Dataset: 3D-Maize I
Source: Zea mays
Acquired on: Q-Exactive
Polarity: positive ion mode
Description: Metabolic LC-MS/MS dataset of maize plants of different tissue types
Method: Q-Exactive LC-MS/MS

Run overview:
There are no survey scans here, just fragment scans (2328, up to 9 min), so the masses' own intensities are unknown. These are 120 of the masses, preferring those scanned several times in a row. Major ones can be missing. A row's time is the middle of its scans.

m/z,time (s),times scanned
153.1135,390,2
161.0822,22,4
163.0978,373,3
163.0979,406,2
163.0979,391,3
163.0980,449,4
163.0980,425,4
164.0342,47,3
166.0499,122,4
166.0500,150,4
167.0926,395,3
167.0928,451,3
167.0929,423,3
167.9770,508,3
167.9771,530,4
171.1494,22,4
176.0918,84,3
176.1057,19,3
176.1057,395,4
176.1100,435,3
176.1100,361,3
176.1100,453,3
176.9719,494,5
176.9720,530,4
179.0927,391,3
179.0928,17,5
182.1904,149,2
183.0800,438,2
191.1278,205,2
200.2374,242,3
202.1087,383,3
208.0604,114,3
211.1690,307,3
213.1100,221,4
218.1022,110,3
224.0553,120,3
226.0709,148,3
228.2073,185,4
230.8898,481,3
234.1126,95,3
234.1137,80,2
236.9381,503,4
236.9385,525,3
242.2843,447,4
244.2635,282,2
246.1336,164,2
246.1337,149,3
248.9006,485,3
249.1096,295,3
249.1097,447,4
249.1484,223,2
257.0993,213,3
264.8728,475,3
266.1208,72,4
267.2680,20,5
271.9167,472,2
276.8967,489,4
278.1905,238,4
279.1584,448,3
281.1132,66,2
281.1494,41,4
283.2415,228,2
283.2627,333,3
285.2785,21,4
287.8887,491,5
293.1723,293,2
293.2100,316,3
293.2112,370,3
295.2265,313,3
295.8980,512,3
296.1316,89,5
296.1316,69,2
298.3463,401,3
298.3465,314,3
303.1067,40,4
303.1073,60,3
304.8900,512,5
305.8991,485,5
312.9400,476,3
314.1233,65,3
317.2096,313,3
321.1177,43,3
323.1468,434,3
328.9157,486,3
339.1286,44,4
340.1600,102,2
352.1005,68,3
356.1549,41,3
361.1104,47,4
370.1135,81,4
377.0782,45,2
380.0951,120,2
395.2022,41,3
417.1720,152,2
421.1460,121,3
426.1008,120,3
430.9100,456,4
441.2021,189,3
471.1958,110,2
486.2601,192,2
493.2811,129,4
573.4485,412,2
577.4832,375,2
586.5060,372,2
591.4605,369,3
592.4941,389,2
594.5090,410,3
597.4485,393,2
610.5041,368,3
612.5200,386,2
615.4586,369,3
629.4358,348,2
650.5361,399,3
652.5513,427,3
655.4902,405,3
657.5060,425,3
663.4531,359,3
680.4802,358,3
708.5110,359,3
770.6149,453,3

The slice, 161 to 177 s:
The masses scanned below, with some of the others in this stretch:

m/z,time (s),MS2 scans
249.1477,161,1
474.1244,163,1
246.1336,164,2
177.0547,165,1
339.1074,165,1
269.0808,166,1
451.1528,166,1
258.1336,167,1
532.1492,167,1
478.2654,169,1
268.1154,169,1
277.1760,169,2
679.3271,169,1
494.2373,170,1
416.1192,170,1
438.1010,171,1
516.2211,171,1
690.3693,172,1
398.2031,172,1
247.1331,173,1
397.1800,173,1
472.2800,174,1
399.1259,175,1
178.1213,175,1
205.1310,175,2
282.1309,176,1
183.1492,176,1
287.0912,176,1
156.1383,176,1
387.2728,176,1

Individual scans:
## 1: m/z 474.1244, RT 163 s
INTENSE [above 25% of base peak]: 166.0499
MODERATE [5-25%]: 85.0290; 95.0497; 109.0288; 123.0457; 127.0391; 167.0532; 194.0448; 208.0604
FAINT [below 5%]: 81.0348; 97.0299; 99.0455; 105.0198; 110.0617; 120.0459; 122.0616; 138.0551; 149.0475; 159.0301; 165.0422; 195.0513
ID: Assigned ions: 208.0604 C10H10NO4+, 194.0448 C9H8NO4+, 166.0499 C8H8NO3+, 127.0391 C6H7O3+, 109.0288 C6H5O2+, 85.0290 C4H5O2+. The ion is C19H24NO13+. Estimated probability 0.99. Class: Organooxygen compounds.

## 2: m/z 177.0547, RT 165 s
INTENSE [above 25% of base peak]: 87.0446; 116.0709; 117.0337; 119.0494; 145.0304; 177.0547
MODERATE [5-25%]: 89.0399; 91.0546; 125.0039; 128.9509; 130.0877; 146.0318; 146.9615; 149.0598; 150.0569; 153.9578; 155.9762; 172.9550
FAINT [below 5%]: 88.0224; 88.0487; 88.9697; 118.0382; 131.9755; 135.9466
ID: Neutral losses: CO to 149.0598, C2H4O2 to 117.0337, C3H2O3 to 91.0546. Likely formula C10H8O3 ([M+H]+, ion C10H9O3+). Some main peaks are unassigned, so the spectrum may be mixed.

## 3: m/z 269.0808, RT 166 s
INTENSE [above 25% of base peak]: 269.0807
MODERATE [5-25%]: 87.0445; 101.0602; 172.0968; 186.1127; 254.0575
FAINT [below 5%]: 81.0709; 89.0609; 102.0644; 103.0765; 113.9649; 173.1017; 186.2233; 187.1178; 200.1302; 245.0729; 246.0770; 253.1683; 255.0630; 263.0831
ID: Likely formula C16H12O4 ([M+H]+, ion C16H13O4+).

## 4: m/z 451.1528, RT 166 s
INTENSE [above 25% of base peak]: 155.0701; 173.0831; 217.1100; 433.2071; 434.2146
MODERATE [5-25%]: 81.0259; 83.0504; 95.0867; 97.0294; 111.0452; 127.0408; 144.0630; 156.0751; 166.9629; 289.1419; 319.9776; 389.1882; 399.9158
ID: [M+H]+ of C24H23ClN4O3; best candidate, uncertain: HhAntag, COc1cc(OC)cc(C(=O)Nc2ccc(Cl)c(-c3nc4ccc(N(C)C)cc4[nH]3)c2)c1.

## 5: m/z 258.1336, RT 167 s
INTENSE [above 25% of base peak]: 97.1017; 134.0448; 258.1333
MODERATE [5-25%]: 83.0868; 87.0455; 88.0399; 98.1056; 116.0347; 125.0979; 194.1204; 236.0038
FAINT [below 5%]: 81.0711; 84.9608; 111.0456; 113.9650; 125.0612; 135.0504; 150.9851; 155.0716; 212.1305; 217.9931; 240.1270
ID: Tentative composition C12H20NO5+. This ion alone may not settle the call. Estimated probability 0.76.

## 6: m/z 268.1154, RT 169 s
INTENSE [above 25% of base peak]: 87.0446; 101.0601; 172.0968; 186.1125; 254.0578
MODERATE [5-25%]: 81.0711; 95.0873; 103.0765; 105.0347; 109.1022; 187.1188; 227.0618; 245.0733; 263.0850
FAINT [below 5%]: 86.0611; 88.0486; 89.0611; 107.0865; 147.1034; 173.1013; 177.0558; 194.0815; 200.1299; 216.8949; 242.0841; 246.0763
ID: Tentative composition C11H19NNaO5+. This ion alone may not settle the call. Estimated probability 0.78.

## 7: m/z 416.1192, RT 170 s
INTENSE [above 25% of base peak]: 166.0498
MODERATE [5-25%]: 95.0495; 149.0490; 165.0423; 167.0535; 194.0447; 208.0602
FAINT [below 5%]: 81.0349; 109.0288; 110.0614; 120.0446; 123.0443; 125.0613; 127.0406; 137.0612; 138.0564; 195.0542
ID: Likely formula C17H21NO11 ([M+H]+, ion C17H22NO11+). Estimated probability 0.94.

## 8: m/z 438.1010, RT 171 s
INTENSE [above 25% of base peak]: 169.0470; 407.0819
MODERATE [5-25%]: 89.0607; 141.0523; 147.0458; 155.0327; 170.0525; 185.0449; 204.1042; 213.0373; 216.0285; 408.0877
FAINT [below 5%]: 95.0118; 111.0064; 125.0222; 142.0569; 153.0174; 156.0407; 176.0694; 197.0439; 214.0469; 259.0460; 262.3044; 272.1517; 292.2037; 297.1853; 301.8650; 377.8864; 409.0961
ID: Comes out with scan 7, and together they fit one molecule, C17H21NO11, as [M+H]+ there and [M+Na]+ here. The ion is then C17H21NNaO11+.

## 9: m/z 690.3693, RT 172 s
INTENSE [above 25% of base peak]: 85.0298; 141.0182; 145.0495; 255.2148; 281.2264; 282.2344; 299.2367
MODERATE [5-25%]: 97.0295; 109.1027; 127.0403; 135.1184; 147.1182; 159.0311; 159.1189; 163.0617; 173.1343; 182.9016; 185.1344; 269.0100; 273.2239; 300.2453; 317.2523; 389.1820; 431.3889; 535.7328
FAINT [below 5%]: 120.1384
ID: Likely formula C33H52O14 ([M+NH4]+, ion C33H56NO14+). Estimated probability 0.84. Class: Steroids and steroid derivatives.

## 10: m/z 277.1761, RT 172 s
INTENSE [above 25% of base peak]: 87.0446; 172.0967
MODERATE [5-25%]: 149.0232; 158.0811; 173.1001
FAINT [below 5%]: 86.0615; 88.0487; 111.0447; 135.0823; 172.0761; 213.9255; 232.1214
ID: Assigned product ions: 172.0967 C8H14NO3+, 158.0811 C7H12NO3+, 149.0232 C8H5O3+, 111.0447 C6H7O2+, 87.0446 C4H7O2+. Tentative composition C12H25N2O5+. Estimated probability 0.90.

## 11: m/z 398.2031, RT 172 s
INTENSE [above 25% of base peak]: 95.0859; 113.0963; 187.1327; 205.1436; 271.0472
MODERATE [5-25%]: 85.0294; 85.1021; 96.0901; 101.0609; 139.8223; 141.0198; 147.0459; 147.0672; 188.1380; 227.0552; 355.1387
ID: Assigned ions: 187.1327 C10H19O3+, 95.0859 C7H11+. Likely formula C16H28O10 ([M+NH4]+, ion C16H32NO10+). Estimated probability 0.96. Class: Fatty Acyls.

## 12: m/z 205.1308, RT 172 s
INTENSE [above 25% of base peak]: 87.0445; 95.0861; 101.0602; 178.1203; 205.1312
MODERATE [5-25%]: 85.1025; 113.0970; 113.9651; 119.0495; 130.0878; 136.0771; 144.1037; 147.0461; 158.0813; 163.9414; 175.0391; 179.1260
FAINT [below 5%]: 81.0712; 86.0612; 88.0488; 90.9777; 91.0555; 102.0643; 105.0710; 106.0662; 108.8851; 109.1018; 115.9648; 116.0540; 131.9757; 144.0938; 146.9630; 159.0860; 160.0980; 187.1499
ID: Neutral losses: HCN to 178.1203. The ion is C10H18N2NaO+. This scan alone may not settle the call.

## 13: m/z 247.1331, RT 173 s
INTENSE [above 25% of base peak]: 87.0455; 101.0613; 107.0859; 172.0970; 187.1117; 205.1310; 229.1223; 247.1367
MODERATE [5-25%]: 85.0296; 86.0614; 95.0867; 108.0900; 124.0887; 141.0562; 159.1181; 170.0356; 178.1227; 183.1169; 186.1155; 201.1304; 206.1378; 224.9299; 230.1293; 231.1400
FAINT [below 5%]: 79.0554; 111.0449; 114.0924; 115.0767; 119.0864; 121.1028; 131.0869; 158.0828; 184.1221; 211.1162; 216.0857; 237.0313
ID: Neutral losses: H2O to 229.1223, C2H4O2 to 187.1117, CH2O2 + H2O to 183.1169. Low-mass fragments fit 107.0859 C8H11+.

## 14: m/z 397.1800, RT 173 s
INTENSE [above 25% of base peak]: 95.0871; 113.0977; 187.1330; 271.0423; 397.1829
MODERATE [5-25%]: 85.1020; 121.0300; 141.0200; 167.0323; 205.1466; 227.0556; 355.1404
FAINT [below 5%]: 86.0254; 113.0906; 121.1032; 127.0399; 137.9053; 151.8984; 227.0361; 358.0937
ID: Low-mass fragments fit 127.0399 C6H7O3+, 85.1020 C6H13+.

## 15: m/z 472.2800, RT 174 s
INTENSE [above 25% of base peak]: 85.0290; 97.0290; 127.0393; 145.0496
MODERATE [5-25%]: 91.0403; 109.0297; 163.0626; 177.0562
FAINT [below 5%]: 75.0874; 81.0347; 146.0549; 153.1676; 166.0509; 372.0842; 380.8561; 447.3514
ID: Low-mass fragments fit 127.0393 C6H7O3+, 97.0290 C5H5O2+, 85.0290 C4H5O2+. Tentative formulas, best first: C22H44NNaO6P+ 0.32.

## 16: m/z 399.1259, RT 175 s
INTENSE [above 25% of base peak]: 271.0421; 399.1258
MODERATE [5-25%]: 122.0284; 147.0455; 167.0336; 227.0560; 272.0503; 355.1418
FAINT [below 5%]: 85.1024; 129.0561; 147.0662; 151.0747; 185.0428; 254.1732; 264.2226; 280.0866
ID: Tentative composition C16H24NaO10+. Estimated probability 0.70.

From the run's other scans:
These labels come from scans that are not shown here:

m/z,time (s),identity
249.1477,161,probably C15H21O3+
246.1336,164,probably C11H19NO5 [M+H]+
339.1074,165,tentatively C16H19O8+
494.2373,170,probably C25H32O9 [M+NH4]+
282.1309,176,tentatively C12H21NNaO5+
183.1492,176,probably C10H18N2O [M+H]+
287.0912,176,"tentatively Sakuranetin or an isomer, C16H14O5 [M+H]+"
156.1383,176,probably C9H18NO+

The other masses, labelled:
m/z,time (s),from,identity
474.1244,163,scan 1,C19H24NO13+
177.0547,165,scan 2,probably C10H8O3 [M+H]+ (the spectrum may be mixed)
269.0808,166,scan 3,probably C16H12O4 [M+H]+
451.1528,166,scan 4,"tentatively HhAntag, C24H23ClN4O3 [M+H]+"
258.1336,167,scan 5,tentatively C12H20NO5+
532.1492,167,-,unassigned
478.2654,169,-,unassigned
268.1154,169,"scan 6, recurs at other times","tentatively C11H19NNaO5+ (perhaps background, or a peak's tail)"
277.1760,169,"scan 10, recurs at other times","tentatively C12H25N2O5+ (perhaps background, or a peak's tail)"
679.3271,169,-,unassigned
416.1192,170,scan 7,probably C17H21NO11 [M+H]+
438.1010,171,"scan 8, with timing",probably [M+Na]+ of the molecule that gives 416.1192 (C17H21NO11)
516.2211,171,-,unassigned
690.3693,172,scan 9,probably C33H52O14 [M+NH4]+
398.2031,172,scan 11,probably C16H28O10 [M+NH4]+
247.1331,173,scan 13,unassigned
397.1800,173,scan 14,unassigned
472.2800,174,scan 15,unassigned
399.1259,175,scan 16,tentatively C16H24NaO10+
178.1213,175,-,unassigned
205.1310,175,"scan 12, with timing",probably [M+Na]+ of the molecule that gives 183.1492 (C10H18N2O)
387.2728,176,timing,probably [2M+Na]+ of the molecule that gives 183.1492 (C10H18N2O)

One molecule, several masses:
- At 170 s, 2 masses probably come from one molecule, C17H21NO11: 416.1192 [M+H]+ and 438.1010 [M+Na]+.
- At 176 s, 3 masses probably come from one molecule, C10H18N2O: 183.1492 [M+H]+, 205.1310 [M+Na]+ and 387.2728 [2M+Na]+.